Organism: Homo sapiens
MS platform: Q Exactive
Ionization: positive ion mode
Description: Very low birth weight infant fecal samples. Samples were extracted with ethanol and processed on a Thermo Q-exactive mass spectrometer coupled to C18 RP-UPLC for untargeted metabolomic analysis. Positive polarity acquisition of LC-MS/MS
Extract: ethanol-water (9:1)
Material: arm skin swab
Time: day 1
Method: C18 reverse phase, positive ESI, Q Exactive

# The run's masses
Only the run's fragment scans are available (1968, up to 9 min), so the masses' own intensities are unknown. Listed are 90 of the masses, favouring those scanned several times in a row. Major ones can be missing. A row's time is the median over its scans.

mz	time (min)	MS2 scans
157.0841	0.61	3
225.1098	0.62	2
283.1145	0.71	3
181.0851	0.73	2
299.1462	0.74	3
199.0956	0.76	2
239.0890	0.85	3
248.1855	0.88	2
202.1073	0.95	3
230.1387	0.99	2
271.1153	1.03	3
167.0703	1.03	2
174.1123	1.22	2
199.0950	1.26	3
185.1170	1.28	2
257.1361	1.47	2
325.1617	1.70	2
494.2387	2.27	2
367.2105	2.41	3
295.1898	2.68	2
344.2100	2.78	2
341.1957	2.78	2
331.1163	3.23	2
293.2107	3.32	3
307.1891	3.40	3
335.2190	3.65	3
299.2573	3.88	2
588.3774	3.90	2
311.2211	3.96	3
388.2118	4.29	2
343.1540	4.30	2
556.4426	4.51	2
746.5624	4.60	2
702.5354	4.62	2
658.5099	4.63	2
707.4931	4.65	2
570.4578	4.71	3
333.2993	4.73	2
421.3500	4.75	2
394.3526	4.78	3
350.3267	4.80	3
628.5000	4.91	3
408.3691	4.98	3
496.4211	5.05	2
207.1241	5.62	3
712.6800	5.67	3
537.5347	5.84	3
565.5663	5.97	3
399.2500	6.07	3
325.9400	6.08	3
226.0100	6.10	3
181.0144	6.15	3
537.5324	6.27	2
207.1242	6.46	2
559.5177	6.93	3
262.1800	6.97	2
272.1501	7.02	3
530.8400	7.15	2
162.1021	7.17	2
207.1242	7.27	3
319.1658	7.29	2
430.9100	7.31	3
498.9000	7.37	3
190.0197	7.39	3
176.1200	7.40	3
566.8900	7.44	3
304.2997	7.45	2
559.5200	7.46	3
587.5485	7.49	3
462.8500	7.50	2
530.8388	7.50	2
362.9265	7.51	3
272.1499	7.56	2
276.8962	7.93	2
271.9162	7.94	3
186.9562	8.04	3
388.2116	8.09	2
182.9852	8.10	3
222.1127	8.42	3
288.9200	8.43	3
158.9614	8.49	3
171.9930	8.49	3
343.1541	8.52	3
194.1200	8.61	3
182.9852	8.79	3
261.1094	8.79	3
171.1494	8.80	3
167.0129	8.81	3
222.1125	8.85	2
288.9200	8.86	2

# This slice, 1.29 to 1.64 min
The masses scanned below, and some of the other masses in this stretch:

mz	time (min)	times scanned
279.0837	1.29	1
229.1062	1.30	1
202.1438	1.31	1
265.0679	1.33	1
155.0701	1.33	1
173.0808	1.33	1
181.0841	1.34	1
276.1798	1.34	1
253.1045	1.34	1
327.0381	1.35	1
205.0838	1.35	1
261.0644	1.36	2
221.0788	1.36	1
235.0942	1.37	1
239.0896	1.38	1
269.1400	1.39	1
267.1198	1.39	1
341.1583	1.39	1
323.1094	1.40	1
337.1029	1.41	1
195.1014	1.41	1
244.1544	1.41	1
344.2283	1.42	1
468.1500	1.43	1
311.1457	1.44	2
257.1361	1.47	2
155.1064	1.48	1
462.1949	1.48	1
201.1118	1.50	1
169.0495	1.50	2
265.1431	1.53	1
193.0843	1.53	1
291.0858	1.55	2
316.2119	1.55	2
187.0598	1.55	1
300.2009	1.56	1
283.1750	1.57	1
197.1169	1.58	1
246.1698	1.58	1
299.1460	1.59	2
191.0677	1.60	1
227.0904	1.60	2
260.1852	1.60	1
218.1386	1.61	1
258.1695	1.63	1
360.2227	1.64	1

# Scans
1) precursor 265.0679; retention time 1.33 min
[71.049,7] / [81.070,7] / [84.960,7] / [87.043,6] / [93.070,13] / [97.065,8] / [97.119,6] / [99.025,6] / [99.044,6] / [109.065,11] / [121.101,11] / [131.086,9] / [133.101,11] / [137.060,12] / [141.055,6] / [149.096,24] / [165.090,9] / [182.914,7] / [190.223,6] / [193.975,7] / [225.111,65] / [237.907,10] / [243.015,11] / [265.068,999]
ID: C11H14NaO6+; most likely C11H14O6 as [M+Na]+. No structure assigned. Class: Organooxygen compounds. Another ion of the same compound would help confirm this.
Peak assignments: 71.049: C4H7O+ | 81.070: C6H9+ | 87.043: C4H7O2+ | 93.070: C7H9+ | 97.065: C6H9O+ | 99.044: C5H7O2+ | 109.065: C7H9O+ | 137.060: C8H9O2+ | 141.055: C7H9O3+ | 265.068: C11H14NaO6+ (precursor)

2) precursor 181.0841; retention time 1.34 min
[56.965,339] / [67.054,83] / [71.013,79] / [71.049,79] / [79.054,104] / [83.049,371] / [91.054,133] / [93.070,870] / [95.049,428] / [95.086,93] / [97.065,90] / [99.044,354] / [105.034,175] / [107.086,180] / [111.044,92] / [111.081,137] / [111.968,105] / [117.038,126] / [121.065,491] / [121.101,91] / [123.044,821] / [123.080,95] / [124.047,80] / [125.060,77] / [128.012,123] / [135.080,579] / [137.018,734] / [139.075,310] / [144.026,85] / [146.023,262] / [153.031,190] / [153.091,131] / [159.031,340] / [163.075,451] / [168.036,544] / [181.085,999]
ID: Ion formula probably C8H14NaO3+. This scan alone may not settle the call.

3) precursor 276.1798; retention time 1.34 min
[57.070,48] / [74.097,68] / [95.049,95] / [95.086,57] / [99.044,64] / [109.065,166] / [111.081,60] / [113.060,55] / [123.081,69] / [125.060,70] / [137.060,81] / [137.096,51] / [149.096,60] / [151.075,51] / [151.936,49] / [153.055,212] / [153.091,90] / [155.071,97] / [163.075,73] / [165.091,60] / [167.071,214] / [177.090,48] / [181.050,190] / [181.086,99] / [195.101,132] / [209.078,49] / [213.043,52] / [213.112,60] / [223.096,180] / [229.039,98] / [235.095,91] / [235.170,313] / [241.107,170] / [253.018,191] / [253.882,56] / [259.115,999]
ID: Ion formula probably C13H26NO5+. Another ion of the same compound would help confirm this. Much of the strong signal is not assigned to this ion.

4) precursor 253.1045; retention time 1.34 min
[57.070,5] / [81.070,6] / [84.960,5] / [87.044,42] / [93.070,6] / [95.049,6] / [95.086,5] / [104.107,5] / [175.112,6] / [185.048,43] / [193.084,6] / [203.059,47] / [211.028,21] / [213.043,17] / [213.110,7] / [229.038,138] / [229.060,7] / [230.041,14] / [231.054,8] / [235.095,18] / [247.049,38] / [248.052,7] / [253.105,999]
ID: C11H18NaO5+; most likely C11H18O5 as [M+Na]+. No structure assigned.

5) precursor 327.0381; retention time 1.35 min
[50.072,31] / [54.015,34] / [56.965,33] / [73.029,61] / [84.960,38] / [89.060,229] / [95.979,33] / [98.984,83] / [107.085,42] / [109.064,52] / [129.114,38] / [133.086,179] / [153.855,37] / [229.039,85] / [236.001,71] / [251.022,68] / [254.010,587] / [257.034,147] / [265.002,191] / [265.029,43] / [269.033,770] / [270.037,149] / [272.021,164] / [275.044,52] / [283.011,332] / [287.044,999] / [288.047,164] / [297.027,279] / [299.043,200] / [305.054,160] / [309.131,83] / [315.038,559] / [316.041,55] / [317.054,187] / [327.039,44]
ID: Mass differences fit CO to 299.043, CH2O to 297.027. Fragments with one fitting formula: 133.086 C6H13O3+, 89.060 C4H9O2+, 73.029 C3H5O2+. Commonly read as 133.086 (polyethylene glycol unit), 89.060 (polyethylene glycol unit), though other structures fit. Ranked ion formulas (unconfirmed): C10H15O10S+, score 0.13. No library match.

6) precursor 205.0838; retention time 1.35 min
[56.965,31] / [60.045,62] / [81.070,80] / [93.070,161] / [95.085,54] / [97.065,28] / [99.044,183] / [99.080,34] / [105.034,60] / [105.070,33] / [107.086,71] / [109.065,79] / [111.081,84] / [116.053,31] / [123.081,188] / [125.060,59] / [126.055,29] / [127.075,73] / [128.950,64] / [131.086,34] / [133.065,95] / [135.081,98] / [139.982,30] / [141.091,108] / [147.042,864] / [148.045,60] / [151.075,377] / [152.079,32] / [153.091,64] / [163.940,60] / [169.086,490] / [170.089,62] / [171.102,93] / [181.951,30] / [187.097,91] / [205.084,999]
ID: Ion formula probably C10H14NaO3+.
Possible structures for C10H14O3 [M+Na]+ (probability): 5% 2,2,6-trimethyl-7,7a-dihydro-3aH-1,3-benzodioxol-4-one, CC1=CC(=O)C2OC(C)(C)OC2C1 | 4% 2,2-dimethyl-4,4a,8,8a-tetrahydro-1,3-benzodioxin-5-one, CC1(C)OCC2C(=O)C=CCC2O1 | 3% 2,2,3a-trimethyl-4,7a-dihydro-1,3-benzodioxol-5-one, CC1(C)OC2C=CC(=O)CC2(C)O1 | 88% something else
Peak assignments: 81.070: C6H9+ | 93.070: C7H9+ | 95.085: C7H11+ | 99.044: C5H7O2+ | 105.034: C7H5O+ | 107.086: C8H11+ (loss of C2H3NaO3) | 109.065: C7H9O+ (loss of C3H5NaO2) | 111.081: C7H11O+ (loss of C3H3NaO2) | 123.081: C8H11O+ (loss of C2H3NaO2) | 125.060: C7H9O2+ (loss of C3H5NaO) | 127.075: C7H11O2+ (loss of C3H3NaO) | 133.065: C9H9O+ | 135.081: C9H11O+ (loss of CH3NaO2) | 141.091: C8H13O2+ (loss of C2HNaO) | 147.042: C7H8NaO2+ (loss of C3H6O) | 151.075: C9H11O2+ (loss of CH3NaO) | 153.091: C9H13O2+ (loss of CHNaO) | 169.086: C9H13O3+ (loss of CHNa) | 205.084: C10H14NaO3+ (precursor)

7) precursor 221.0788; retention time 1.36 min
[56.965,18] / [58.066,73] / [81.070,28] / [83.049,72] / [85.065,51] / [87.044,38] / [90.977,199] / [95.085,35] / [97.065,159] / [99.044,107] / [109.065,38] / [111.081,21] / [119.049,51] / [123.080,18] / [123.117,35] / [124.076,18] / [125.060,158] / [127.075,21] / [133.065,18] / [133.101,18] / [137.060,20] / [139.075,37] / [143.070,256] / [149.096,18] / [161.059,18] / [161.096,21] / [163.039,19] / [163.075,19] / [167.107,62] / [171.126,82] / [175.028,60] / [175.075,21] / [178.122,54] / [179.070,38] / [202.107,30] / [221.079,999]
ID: C10H14NaO4+; most likely C10H14O4 as [M+Na]+. No structure assigned. This scan alone may not settle the call.
Possible structures for C10H14O4 [M+Na]+ (probability): 14% Guaifenesin, COc1ccccc1OCC(O)CO | 86% something else
Peak assignments: 81.070: C6H9+ | 83.049: C5H7O+ | 85.065: C5H9O+ | 87.044: C4H7O2+ | 95.085: C7H11+ | 97.065: C6H9O+ | 99.044: C5H7O2+ | 109.065: C7H9O+ | 111.081: C7H11O+ | 119.049: C8H7O+ | 123.080: C8H11O+ (loss of C2H3NaO3) | 125.060: C7H9O2+ (loss of C3H5NaO2) | 127.075: C7H11O2+ (loss of C3H3NaO2) | 133.065: C9H9O+ | 137.060: C8H9O2+ (loss of C2H5NaO2) | 139.075: C8H11O2+ (loss of C2H3NaO2) | 143.070: C7H11O3+ (loss of C3H3NaO) | 161.059: C10H9O2+ | 163.075: C10H11O2+ | 179.070: C10H11O3+ | 221.079: C10H14NaO4+ (precursor)

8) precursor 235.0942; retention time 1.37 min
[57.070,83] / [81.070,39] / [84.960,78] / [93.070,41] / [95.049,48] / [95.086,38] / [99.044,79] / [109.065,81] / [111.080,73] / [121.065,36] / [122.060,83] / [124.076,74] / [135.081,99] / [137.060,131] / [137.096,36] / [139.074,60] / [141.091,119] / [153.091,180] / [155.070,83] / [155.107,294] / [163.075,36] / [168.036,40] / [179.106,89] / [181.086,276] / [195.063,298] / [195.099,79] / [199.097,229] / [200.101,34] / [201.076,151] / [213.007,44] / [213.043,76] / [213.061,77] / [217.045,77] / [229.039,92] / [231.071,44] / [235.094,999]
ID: C11H16NaO4+; most likely C11H16O4 as [M+Na]+. No structure assigned. This scan alone may not settle the call.
Peak assignments: 57.070: C4H9+ | 81.070: C6H9+ | 93.070: C7H9+ | 95.049: C6H7O+ | 95.086: C7H11+ | 99.044: C5H7O2+ | 109.065: C7H9O+ | 111.080: C7H11O+ | 121.065: C8H9O+ | 135.081: C9H11O+ | 137.060: C8H9O2+ (loss of C3H7NaO2) | 137.096: C9H13O+ (loss of C2H3NaO3) | 141.091: C8H13O2+ (loss of C3H3NaO2) | 153.091: C9H13O2+ (loss of C2H3NaO2) | 155.070: C8H11O3+ (loss of C3H5NaO) | 155.107: C9H15O2+ (loss of C2HNaO2) | 163.075: C10H11O2+ | 181.086: C10H13O3+ (loss of CH3NaO) | 195.063: C8H12NaO4+ (loss of C3H4) | 199.097: C10H15O4+ (loss of CHNa) | 235.094: C11H16NaO4+ (precursor)

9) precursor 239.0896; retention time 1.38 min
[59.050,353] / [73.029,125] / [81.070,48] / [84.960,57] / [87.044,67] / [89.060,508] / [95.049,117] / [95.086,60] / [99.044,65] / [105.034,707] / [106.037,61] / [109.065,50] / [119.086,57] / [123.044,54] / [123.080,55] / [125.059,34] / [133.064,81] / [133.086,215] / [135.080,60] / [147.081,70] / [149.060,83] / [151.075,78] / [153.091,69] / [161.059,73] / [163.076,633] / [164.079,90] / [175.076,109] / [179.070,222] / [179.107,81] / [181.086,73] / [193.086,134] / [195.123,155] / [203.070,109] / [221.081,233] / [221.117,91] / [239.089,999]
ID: Ion formula probably C10H16NaO5+. Another ion of the same compound would help confirm this.
Peak assignments: 59.050: C3H7O+ | 73.029: C3H5O2+ | 81.070: C6H9+ | 87.044: C4H7O2+ | 89.060: C4H9O2+ | 95.049: C6H7O+ | 95.086: C7H11+ | 99.044: C5H7O2+ | 105.034: C7H5O+ | 109.065: C7H9O+ | 119.086: C9H11+ | 123.044: C7H7O2+ | 123.080: C8H11O+ | 125.059: C7H9O2+ | 133.064: C9H9O+ | 133.086: C6H13O3+ | 135.080: C9H11O+ | 147.081: C10H11O+ | 149.060: C9H9O2+ | 151.075: C9H11O2+ | 153.091: C9H13O2+ (loss of CH3NaO3) | 161.059: C10H9O2+ | 163.076: C10H11O2+ | 179.070: C10H11O3+ | 181.086: C10H13O3+ | 239.089: C10H16NaO5+ (precursor)

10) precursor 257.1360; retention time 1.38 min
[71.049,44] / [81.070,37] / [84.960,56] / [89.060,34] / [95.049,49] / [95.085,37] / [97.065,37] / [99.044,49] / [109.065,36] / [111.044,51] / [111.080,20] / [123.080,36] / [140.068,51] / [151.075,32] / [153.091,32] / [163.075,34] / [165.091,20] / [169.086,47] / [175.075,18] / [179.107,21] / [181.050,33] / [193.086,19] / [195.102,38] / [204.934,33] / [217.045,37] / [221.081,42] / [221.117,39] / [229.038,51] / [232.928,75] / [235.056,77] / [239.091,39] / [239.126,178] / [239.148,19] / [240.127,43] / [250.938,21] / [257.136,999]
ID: Ion formula probably C11H22NaO5+.
Peak assignments: 71.049: C4H7O+ | 81.070: C6H9+ | 89.060: C4H9O2+ | 95.049: C6H7O+ | 95.085: C7H11+ | 97.065: C6H9O+ | 99.044: C5H7O2+ | 109.065: C7H9O+ | 111.044: C6H7O2+ | 111.080: C7H11O+ | 123.080: C8H11O+ | 151.075: C9H11O2+ | 153.091: C9H13O2+ | 165.091: C10H13O2+ | 169.086: C9H13O3+ | 179.107: C11H15O2+ | 239.126: C11H20NaO4+ (loss of H2O) | 257.136: C11H22NaO5+ (precursor)

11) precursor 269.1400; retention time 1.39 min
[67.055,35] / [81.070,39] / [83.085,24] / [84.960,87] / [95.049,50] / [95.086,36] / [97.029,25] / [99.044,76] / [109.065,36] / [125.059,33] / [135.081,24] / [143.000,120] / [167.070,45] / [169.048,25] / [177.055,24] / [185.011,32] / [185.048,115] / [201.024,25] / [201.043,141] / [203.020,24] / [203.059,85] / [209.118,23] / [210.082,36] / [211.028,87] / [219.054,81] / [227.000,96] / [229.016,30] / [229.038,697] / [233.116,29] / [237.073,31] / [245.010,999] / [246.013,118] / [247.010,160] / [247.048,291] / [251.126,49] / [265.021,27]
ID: Reads as calcium adduct ion (CaC11H26O3Na+).

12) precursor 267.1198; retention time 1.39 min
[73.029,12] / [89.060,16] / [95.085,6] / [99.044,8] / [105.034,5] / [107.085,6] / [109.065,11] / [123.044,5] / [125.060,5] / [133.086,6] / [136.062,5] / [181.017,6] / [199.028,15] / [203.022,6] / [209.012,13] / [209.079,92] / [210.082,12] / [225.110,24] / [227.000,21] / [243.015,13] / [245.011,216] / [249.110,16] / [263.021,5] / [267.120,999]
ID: Ion formula C12H20NaO5+; adduct and structure open. This scan alone may not settle the call.

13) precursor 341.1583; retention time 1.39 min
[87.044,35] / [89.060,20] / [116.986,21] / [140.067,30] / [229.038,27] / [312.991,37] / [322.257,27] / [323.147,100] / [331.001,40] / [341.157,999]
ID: Mass differences fit H2O to 323.147. Fragments with one fitting formula: 89.060 C4H9O2+, 87.044 C4H7O2+. Commonly read as 89.060 (polyethylene glycol unit), though other structures fit. No formula scored well. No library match.

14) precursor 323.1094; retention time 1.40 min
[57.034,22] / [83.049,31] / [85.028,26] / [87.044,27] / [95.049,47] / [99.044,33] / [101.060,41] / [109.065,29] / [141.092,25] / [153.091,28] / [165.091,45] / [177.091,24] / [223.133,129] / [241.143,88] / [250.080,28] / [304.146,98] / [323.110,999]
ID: Fragments with one fitting formula: 141.092 C8H13O2+, 101.060 C5H9O2+, 87.044 C4H7O2+, 85.028 C4H5O2+, 83.049 C5H7O+, 57.034 C3H5O+. No formula scored well. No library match.

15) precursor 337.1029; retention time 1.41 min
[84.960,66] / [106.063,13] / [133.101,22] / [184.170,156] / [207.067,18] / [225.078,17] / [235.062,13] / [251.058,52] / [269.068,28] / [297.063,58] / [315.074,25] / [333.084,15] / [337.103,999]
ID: Ion formula probably C18H18NaO5+. This scan alone may not settle the call.

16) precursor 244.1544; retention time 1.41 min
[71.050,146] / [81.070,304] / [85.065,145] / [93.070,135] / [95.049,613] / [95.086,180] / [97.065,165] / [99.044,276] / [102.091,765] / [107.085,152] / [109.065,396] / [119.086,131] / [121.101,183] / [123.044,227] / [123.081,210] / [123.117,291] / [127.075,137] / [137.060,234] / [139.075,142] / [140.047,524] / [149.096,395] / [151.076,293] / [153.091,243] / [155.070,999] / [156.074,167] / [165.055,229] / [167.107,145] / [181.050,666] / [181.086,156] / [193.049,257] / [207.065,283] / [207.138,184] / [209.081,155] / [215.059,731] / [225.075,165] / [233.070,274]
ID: Ion formula probably C12H22NO4+.
Peak assignments: 71.050: C4H7O+ | 81.070: C6H9+ | 85.065: C5H9O+ | 93.070: C7H9+ | 95.049: C6H7O+ | 95.086: C7H11+ | 97.065: C6H9O+ | 99.044: C5H7O2+ | 107.085: C8H11+ | 109.065: C7H9O+ | 119.086: C9H11+ | 121.101: C9H13+ | 123.044: C7H7O2+ | 123.081: C8H11O+ | 123.117: C9H15+ | 127.075: C7H11O2+ | 139.075: C8H11O2+ | 140.047: C7H8O3+• | 149.096: C10H13O+ | 151.076: C9H11O2+ | 153.091: C9H13O2+ (loss of C3H9NO2) | 155.070: C8H11O3+ (loss of C4H11NO) | 167.107: C10H15O2+ (loss of C2H7NO2) | 181.086: C10H13O3+

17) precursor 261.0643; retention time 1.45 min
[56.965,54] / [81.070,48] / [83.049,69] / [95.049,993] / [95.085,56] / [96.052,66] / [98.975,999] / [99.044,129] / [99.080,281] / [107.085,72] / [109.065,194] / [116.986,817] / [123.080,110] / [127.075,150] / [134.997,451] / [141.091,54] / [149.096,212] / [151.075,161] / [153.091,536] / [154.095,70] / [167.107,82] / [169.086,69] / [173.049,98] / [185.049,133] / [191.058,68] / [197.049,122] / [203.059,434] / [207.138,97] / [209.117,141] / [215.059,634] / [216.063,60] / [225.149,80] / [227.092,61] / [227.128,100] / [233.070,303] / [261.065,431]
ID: Reads as calcium adduct ion (CaC9H17O6+).

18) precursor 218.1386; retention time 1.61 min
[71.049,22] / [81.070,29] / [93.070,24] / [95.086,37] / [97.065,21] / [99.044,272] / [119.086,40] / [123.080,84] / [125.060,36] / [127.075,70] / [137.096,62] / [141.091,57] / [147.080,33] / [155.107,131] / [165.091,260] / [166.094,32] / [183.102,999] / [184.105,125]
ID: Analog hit: 2-((1S)-1-Hydroxypentyl)-4-methoxy-2,3-dihydropyran-6-one | CCCCC(O)C1CC(OC)=CC(=O)O1 | [M+NH4]+ | delta -14.0157 | -CH2. (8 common, 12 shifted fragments) So [M+NH4]+ of C10H16O4. Treat the relationship as a lead only.
Peak assignments: 71.049: C4H7O+ | 81.070: C6H9+ | 95.086: C7H11+ | 97.065: C6H9O+ | 99.044: C5H7O2+ | 119.086: C9H11+ | 123.080: C8H11O+ | 127.075: C7H11O2+ (loss of C3H9NO2) | 137.096: C9H13O+ | 141.091: C8H13O2+ (loss of C2H7NO2) | 147.080: C10H11O+ | 155.107: C9H15O2+ (loss of CH5NO2) | 165.091: C10H13O2+ (loss of 2 H2O + NH3) | 183.102: C10H15O3+ (loss of H2O + NH3)

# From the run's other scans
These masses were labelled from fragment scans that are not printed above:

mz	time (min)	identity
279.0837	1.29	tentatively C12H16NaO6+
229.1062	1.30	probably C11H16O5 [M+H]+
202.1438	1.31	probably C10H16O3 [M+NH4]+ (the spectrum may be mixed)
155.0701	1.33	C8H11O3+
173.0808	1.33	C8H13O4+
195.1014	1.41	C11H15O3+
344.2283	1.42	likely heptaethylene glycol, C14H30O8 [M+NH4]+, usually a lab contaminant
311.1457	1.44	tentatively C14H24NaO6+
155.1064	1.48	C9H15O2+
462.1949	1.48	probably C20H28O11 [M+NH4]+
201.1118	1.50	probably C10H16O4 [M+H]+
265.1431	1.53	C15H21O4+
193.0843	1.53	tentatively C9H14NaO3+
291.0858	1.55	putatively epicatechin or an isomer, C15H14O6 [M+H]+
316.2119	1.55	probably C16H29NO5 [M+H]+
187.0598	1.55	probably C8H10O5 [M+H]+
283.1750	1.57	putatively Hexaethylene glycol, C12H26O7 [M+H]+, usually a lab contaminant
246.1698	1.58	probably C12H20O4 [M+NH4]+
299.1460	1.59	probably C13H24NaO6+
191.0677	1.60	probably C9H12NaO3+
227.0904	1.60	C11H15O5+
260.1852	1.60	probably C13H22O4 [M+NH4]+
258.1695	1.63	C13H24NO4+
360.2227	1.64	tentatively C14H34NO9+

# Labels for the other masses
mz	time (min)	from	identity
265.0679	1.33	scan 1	probably C11H14O6 [M+Na]+
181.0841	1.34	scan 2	tentatively C8H14NaO3+
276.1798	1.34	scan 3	tentatively C13H26NO5+ (the spectrum may be mixed)
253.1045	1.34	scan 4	probably C11H18O5 [M+Na]+
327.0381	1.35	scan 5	not assigned
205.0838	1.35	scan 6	tentatively C10H14NaO3+
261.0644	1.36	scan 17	probably a calcium adduct ion
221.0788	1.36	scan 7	probably C10H14O4 [M+Na]+
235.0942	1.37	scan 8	probably C11H16O4 [M+Na]+
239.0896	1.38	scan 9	tentatively C10H16NaO5+
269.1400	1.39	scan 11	probably a calcium adduct ion
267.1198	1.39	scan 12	probably C12H20NaO5+
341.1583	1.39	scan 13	not assigned
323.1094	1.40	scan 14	not assigned
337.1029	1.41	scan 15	tentatively C18H18NaO5+
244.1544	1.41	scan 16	tentatively C12H22NO4+
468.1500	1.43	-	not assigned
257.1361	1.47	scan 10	tentatively C11H22NaO5+
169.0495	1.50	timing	probably [M+H-H2O]+ of the molecule that gives 187.0598 (C8H10O5)
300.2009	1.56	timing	probably [M+NH4]+ of the molecule that gives 283.1750 (putatively Hexaethylene glycol), usually a lab contaminant
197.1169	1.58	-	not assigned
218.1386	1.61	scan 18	probably C10H16O4 [M+NH4]+

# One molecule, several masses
- At 1.55 min, 2 masses probably come from one molecule, C8H10O5: 187.0598 [M+H]+ and 169.0495 [M+H-H2O]+.
- At 1.57 min, 2 masses probably come from one molecule, putatively Hexaethylene glycol (C12H26O7), usually a lab contaminant: 283.1750 [M+H]+ and 300.2009 [M+NH4]+.